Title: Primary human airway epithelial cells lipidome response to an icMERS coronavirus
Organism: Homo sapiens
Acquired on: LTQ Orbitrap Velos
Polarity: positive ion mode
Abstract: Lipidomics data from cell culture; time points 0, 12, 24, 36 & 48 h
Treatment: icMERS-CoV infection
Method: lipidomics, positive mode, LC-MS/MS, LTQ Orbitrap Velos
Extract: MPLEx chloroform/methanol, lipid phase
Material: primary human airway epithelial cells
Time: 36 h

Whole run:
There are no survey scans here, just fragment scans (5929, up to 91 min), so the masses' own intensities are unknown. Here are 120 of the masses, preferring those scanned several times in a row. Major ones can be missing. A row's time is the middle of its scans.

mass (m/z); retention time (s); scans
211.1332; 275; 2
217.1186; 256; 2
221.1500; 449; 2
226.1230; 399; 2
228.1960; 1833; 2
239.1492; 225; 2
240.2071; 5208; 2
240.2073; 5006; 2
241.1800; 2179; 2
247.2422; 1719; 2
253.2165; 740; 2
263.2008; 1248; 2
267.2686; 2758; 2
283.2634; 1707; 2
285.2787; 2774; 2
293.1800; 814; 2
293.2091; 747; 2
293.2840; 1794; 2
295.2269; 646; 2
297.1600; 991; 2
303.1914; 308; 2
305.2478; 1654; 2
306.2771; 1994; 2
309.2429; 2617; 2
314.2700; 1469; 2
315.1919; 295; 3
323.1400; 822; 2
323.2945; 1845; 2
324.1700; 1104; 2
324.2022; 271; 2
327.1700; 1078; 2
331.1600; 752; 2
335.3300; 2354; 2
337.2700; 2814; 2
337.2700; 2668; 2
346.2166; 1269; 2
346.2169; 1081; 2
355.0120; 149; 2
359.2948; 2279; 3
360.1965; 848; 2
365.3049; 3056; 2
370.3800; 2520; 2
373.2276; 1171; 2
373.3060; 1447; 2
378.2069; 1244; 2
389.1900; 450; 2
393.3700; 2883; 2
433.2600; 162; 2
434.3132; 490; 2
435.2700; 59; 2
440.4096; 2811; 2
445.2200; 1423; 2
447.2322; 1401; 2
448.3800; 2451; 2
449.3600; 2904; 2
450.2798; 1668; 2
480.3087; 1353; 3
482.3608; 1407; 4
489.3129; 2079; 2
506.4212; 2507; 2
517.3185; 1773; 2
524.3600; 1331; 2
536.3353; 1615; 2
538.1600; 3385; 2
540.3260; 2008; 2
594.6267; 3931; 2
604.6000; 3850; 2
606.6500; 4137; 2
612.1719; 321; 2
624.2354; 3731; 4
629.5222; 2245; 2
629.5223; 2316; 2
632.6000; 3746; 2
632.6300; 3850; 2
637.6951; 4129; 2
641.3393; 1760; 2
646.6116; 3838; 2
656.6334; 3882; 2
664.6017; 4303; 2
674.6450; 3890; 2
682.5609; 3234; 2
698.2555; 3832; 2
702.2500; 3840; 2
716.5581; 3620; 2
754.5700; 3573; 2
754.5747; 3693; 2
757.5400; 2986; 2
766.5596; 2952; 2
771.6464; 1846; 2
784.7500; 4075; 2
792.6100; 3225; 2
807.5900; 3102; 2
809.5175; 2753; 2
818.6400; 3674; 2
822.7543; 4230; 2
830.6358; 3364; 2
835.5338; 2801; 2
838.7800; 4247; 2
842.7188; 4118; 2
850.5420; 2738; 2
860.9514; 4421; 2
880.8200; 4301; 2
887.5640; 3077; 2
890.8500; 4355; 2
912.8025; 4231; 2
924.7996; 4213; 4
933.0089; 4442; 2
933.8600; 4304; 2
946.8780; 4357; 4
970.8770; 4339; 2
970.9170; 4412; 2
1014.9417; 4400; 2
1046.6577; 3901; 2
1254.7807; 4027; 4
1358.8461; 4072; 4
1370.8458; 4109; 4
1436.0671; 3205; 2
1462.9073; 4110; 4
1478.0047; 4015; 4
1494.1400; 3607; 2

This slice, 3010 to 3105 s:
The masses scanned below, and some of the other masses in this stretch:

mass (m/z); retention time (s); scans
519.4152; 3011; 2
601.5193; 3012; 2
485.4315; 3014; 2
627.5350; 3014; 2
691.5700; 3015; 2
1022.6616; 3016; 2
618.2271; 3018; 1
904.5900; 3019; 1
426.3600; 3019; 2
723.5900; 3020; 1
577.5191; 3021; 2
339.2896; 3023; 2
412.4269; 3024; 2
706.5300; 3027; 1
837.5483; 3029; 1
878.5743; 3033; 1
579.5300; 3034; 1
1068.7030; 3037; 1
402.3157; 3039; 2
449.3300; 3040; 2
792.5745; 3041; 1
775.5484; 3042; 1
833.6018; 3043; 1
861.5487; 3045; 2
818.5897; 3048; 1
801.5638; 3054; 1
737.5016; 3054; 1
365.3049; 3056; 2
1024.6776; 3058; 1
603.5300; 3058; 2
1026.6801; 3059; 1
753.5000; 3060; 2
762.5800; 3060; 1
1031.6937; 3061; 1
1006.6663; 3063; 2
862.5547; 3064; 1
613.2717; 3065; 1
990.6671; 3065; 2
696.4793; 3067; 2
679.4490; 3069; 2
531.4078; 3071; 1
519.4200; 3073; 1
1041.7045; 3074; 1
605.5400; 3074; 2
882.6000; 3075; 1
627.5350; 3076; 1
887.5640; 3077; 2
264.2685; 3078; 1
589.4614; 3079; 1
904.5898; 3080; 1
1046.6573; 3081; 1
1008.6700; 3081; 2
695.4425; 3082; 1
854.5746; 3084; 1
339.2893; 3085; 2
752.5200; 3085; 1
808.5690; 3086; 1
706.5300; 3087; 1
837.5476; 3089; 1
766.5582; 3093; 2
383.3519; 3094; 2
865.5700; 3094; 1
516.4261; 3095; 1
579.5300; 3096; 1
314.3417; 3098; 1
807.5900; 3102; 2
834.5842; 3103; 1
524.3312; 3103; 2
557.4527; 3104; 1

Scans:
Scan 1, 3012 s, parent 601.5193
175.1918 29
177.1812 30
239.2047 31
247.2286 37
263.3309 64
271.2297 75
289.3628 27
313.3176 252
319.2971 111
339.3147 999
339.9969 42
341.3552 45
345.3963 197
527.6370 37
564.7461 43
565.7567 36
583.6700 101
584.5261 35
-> Ion formula probably C39H69O4+. Some main peaks are unassigned, so the spectrum may be mixed.

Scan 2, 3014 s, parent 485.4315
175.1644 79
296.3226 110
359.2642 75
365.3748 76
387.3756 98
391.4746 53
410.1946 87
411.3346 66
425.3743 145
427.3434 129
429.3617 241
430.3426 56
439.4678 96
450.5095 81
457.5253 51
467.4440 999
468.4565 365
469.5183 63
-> Ion formula probably C28H57N2O4+. This scan alone may not settle the call.

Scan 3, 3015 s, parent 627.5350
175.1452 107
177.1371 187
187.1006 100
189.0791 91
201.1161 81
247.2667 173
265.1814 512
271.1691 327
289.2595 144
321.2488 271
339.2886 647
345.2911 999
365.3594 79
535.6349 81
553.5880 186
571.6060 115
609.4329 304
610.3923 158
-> Ion formula probably C41H71O4+.

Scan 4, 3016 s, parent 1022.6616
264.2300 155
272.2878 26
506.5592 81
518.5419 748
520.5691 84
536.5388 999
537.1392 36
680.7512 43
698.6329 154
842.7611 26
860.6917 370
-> Ion formula probably C52H96NO18+. This scan alone may not settle the call.
Peak formulas, by exact mass:
698.6329 C42H84NO6+

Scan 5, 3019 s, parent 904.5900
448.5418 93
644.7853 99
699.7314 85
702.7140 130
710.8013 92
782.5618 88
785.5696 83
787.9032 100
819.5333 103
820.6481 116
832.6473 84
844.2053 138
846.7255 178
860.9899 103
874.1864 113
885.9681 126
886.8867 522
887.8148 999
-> Ion formula probably C47H87NO13P+. Some main peaks are unassigned, so the spectrum may be mixed.

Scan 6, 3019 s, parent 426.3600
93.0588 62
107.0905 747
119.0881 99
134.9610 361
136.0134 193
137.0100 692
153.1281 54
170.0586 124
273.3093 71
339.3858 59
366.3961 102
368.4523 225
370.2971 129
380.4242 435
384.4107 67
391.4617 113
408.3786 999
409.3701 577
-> Losses from the precursor: C4H8 to 370.2971. By mass alone: 153.1281 C10H17O+.

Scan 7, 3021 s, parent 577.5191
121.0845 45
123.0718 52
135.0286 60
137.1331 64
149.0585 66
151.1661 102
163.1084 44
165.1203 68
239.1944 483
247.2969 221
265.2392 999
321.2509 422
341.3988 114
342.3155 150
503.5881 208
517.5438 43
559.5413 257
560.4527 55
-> The ion is C37H69O4+. This scan alone may not settle the call.

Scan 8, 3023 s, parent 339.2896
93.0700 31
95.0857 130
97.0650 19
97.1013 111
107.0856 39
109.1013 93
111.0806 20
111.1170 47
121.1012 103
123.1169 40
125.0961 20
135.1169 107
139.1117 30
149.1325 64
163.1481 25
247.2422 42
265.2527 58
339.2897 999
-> Likely formula C21H40O4 ([M+H-H2O]+, ion C21H39O3+).
Peak formulas, by exact mass:
93.0700 C7H9+
95.0857 C7H11+
97.0650 C6H9O+
97.1013 C7H13+
107.0856 C8H11+
109.1013 C8H13+
111.0806 C7H11O+
111.1170 C8H15+
121.1012 C9H13+
123.1169 C9H15+
125.0961 C8H13O+
135.1169 C10H15+
139.1117 C9H15O+
149.1325 C11H17+ (loss of C10H22O3)
163.1481 C12H19+ (loss of C9H20O3)
247.2422 C18H31+ (loss of C3H8O3)
265.2527 C18H33O+ (loss of C3H6O2)
339.2897 C21H39O3+ (precursor)

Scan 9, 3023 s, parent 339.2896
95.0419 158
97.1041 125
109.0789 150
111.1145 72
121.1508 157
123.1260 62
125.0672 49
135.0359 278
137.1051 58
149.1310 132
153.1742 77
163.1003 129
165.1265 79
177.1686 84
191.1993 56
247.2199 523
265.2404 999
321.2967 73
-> The ion is C21H39O3+. This scan alone may not settle the call. Some main peaks are unassigned, so the spectrum may be mixed.

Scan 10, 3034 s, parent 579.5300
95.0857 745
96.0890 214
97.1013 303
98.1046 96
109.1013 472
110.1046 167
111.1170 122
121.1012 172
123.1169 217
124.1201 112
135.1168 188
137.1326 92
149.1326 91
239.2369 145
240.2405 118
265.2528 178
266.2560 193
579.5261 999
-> By mass alone: 149.1326 C11H17+, 137.1326 C10H17+, 135.1168 C10H15+, 123.1169 C9H15+, 121.1012 C9H13+, 111.1170 C8H15+, 109.1013 C8H13+, 97.1013 C7H13+, 95.0857 C7H11+.

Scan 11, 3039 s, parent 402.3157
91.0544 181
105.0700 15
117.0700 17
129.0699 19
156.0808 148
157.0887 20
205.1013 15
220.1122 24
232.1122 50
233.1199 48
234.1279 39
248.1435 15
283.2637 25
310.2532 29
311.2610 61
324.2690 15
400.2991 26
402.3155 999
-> Ranked ion formulas (unconfirmed): C29H40N+, score 0.84. Under C29H40N+: assigned product ions: 324.2690 C23H34N+, 310.2532 C22H32N+, 248.1435 C18H18N+, 234.1279 C17H16N+, 232.1122 C17H14N+, 220.1122 C16H14N+, 205.1013 C16H13+, 156.0808 C11H10N+, 129.0699 C10H9+, 117.0700 C9H9+, 105.0700 C8H9+, 91.0544 C7H7+.

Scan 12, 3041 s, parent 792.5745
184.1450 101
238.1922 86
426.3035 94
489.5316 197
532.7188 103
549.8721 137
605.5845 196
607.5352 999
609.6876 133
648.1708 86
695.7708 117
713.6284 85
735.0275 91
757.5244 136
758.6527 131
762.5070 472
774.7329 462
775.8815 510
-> Ion formula probably C42H83NO10P+. Some main peaks are unassigned, so the spectrum may be mixed.

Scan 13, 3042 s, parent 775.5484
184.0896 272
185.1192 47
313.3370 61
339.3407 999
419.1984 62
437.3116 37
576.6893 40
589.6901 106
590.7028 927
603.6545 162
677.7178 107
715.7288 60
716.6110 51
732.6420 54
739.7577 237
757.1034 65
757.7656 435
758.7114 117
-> Ion formula probably C42H80O10P+. This scan alone may not settle the call. Some main peaks are unassigned, so the spectrum may be mixed.

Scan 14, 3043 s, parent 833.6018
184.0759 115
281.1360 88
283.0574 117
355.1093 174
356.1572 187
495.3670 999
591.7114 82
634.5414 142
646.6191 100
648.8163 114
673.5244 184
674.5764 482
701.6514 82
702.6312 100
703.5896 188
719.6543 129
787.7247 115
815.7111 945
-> Ion formula probably C44H86N2O10P+. Another ion of the same compound would help confirm this.
Peak formulas, by exact mass:
184.0759 C12H10NO+
281.1360 C10H21N2O7+
634.5414 C39H72NO5+ (loss of C5H14NO5P)
703.5896 C43H80N2O3P+

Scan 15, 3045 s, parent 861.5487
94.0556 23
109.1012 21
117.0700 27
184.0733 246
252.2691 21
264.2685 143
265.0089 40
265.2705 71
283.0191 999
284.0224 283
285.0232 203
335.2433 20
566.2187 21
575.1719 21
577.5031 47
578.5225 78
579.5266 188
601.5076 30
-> Ion formula probably C43H83NaO13P+. Likely class: Glycerophospholipids.
Peak formulas, by exact mass:
265.0089 C6H11NaO8P+
283.0191 C6H13NaO9P+
577.5031 C33H69O7+

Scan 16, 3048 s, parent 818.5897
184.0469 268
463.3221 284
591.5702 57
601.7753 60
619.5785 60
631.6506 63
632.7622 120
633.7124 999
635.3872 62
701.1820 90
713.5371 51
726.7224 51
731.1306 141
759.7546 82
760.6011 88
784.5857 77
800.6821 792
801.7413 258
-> Ion formula probably C44H85NO10P+. This scan alone may not settle the call. Some main peaks are unassigned, so the spectrum may be mixed.

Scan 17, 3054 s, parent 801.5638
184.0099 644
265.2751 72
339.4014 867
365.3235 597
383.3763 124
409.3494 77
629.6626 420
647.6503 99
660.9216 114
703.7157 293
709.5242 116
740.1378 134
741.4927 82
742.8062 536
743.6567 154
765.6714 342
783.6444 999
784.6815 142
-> Ion formula probably C44H82O10P+. This scan alone may not settle the call. Some main peaks are unassigned, so the spectrum may be mixed.

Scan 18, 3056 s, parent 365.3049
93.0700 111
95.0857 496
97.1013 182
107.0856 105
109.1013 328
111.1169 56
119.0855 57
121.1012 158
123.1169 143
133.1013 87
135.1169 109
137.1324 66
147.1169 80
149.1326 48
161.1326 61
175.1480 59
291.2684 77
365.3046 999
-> A weak lead: MG 20:2, C23H42O4, [M+H-H2O]+.
Peak formulas, by exact mass:
93.0700 C7H9+
95.0857 C7H11+
97.1013 C7H13+
107.0856 C8H11+
109.1013 C8H13+
111.1169 C8H15+
119.0855 C9H11+
121.1012 C9H13+
123.1169 C9H15+
133.1013 C10H13+
135.1169 C10H15+
137.1324 C10H17+
147.1169 C11H15+
149.1326 C11H17+
161.1326 C12H17+
175.1480 C13H19+ (loss of C10H22O3)
291.2684 C20H35O+ (loss of C3H6O2)
365.3046 C23H41O3+ (precursor)

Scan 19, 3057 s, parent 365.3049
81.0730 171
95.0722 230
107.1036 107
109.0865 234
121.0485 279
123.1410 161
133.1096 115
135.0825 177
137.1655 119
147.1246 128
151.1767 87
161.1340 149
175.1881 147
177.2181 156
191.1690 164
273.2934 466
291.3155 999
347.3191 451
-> The ion is C23H41O3+. This scan alone may not settle the call. Some main peaks are unassigned, so the spectrum may be mixed.

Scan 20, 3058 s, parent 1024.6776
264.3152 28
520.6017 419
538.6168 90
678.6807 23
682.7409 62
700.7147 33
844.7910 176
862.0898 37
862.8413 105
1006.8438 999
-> Ion formula probably C52H98NO18+. Another ion of the same compound would help confirm this. Some main peaks are unassigned, so the spectrum may be mixed.

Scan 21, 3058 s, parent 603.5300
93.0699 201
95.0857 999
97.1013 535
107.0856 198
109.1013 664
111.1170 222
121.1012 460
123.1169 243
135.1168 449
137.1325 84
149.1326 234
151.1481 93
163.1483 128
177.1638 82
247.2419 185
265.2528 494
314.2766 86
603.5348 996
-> By mass alone: 163.1483 C12H19+, 151.1481 C11H19+, 149.1326 C11H17+, 137.1325 C10H17+, 135.1168 C10H15+, 123.1169 C9H15+, 121.1012 C9H13+, 111.1170 C8H15+, 109.1013 C8H13+, 107.0856 C8H11+, 97.1013 C7H13+, 95.0857 C7H11+, 93.0699 C7H9+.

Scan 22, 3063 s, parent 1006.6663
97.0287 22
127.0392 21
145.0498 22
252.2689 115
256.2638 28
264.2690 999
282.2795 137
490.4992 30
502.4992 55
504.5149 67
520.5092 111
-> Likely formula C52H97NO18 ([M+H-H2O]+, ion C52H96NO17+).
Ranked candidates for C52H97NO18 [M+H-H2O]+:
24% CCCCCCCCCCCCCC=CC(O)C(COC1OC(CO)C(OC2OC(CO)C(OC3OC(CO)C(O)C(O)C3O)C(O)C2O)C(O)C1O)NC(=O)CCCCCCCCCCCCCCC
6% iGb3Cer d18:1/16:0, CCCCCCCCCCCCCC=CC(O)C(COC1OC(CO)C(OC2OC(CO)C(O)C(OC3OC(CO)C(O)C(O)C3O)C2O)C(O)C1O)NC(=O)CCCCCCCCCCCCCCC
4% CCCCCCCCCCCCCC=CC(O)C(COC1OC(COC2OC(COC3OC(CO)C(O)C(O)C3O)C(O)C(O)C2O)C(O)C(O)C1O)NC(=O)CCCCCCCCCCCCCCC
66% none of these
Peak formulas, by exact mass:
252.2689 C17H34N+
264.2690 C18H34N+
282.2795 C18H36NO+
502.4992 C34H64NO+
504.5149 C34H66NO+

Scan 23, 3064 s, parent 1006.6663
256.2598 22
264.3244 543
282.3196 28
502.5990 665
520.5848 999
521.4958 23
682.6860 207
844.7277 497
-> The ion is C52H96NO17+. This scan alone may not settle the call. Some main peaks are unassigned, so the spectrum may be mixed.

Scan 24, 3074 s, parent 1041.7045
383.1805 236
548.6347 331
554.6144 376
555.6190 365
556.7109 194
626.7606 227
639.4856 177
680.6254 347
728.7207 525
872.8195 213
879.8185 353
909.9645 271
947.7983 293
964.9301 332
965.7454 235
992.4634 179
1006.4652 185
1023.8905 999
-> Ion formula probably C52H101N2O18+. Another ion of the same compound would help confirm this. Some main peaks are unassigned, so the spectrum may be mixed.

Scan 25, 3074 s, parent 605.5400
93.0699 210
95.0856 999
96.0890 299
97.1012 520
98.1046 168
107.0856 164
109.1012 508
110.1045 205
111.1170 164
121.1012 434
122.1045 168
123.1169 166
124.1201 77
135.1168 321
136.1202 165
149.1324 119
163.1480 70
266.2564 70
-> By mass alone: 163.1480 C12H19+, 149.1324 C11H17+, 135.1168 C10H15+, 123.1169 C9H15+, 121.1012 C9H13+, 111.1170 C8H15+, 109.1012 C8H13+, 107.0856 C8H11+, 97.1012 C7H13+, 95.0856 C7H11+, 93.0699 C7H9+. Ranked ion formulas (unconfirmed): C41H69N2O+, score 0.09.

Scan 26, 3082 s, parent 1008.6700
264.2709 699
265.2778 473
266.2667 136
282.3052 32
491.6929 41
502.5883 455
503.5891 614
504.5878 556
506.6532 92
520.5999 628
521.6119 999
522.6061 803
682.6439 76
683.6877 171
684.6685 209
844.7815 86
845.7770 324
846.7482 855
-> Ion formula probably C52H96NO17+. What was isolated is the M+2 isotope of that ion.

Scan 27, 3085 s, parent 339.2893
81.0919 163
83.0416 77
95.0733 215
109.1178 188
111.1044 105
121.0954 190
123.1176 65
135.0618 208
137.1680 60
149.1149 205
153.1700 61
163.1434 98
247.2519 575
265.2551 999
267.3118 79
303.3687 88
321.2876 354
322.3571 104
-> Ion formula probably C21H39O3+.

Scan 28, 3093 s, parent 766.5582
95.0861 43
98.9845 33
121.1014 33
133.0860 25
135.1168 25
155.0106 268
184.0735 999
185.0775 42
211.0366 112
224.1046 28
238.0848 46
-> A weak lead: PE 35:0;O2, C40H80NO10P, [M+H]+.
Peak formulas, by exact mass:
95.0861 C7H11+
155.0106 C3H8O5P+
184.0735 C5H15NO4P+
211.0366 C6H12O6P+
238.0848 C8H17NO5P+

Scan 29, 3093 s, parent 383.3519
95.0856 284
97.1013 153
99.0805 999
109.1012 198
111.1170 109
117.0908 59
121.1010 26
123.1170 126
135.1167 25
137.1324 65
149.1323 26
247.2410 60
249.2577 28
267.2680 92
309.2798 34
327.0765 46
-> Likely formula C24H46O3 ([M+H]+, ion C24H47O3+).
Peak formulas, by exact mass:
95.0856 C7H11+
97.1013 C7H13+
99.0805 C6H11O+
109.1012 C8H13+
111.1170 C8H15+
117.0908 C6H13O2+
123.1170 C9H15+
137.1324 C10H17+
267.2680 C18H35O+ (loss of C6H12O2)

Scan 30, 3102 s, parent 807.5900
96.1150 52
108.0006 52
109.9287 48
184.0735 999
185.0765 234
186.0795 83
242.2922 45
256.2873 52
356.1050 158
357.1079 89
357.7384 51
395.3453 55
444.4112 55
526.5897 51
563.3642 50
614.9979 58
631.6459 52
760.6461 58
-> Likely the lipid PC 34:2;O2 (C42H80NO10P, [M+NH4]+).
Peak formulas, by exact mass:
184.0735 C5H15NO4P+
563.3642 C24H56N2O10P+

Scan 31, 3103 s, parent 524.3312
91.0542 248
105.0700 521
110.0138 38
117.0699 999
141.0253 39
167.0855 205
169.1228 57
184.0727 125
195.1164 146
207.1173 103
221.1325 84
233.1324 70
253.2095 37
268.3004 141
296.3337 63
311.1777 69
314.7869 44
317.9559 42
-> Ion formula probably C39H42N+.
Peak formulas, by exact mass:
91.0542 C7H7+
105.0700 C8H9+
117.0699 C9H9+
167.0855 C13H11+
195.1164 C15H15+
207.1173 C16H15+
221.1325 C17H17+
233.1324 C18H17+

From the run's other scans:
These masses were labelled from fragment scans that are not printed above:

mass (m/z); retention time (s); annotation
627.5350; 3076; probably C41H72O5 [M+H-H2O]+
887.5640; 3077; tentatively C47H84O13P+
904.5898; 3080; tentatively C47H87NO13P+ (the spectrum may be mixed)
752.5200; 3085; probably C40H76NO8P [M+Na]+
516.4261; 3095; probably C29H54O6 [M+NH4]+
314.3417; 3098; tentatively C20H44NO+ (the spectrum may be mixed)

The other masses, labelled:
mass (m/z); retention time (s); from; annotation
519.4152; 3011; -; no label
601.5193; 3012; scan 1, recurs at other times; tentatively C39H69O4+ (the spectrum may be mixed) (perhaps background, or a peak's tail)
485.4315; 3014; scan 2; tentatively C28H57N2O4+
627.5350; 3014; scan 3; tentatively C41H71O4+
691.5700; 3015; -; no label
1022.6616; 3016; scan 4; tentatively C52H96NO18+
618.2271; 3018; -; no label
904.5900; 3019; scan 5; tentatively C47H87NO13P+ (the spectrum may be mixed)
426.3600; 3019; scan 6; no label
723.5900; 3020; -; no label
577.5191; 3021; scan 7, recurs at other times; probably C37H69O4+ (perhaps background, or a peak's tail)
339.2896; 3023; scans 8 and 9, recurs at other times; probably C21H40O4 [M+H-H2O]+ (perhaps background, or a peak's tail)
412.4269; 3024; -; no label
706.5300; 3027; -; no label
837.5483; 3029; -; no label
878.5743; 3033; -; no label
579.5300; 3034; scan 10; no label
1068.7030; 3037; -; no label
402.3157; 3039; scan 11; no label
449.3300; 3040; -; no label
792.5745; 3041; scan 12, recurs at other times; tentatively C42H83NO10P+ (the spectrum may be mixed) (perhaps background, or a peak's tail)
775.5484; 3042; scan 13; tentatively C42H80O10P+ (the spectrum may be mixed)
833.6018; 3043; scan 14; tentatively C44H86N2O10P+
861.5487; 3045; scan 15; tentatively C43H83NaO13P+
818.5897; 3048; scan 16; tentatively C44H85NO10P+ (the spectrum may be mixed)
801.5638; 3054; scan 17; tentatively C44H82O10P+ (the spectrum may be mixed)
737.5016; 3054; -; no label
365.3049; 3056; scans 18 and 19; tentatively MG 20:2, C23H42O4 [M+H-H2O]+
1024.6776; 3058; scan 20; tentatively C52H98NO18+ (the spectrum may be mixed)
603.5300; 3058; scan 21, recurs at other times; no label (perhaps background, or a peak's tail)
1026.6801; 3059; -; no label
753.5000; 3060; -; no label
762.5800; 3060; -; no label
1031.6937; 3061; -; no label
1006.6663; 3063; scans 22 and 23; probably C52H97NO18 [M+H-H2O]+
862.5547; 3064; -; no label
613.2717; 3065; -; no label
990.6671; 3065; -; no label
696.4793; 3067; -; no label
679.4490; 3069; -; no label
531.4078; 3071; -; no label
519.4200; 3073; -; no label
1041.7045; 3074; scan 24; tentatively C52H101N2O18+ (the spectrum may be mixed)
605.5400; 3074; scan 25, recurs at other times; no label (perhaps background, or a peak's tail)
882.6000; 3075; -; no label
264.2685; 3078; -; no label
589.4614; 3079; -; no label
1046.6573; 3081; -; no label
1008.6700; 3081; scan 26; perhaps an isotope peak of C52H96NO17+
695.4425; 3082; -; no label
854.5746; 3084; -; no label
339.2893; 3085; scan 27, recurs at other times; tentatively C21H39O3+ (perhaps background, or a peak's tail)
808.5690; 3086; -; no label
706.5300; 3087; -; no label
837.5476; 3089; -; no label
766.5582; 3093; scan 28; tentatively PE 35:0;O2, C40H80NO10P [M+H]+
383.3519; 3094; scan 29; probably C24H46O3 [M+H]+
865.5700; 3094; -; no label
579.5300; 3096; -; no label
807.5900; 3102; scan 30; likely PC 34:2;O2, C42H80NO10P [M+NH4]+
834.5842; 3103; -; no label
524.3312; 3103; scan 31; tentatively C39H42N+
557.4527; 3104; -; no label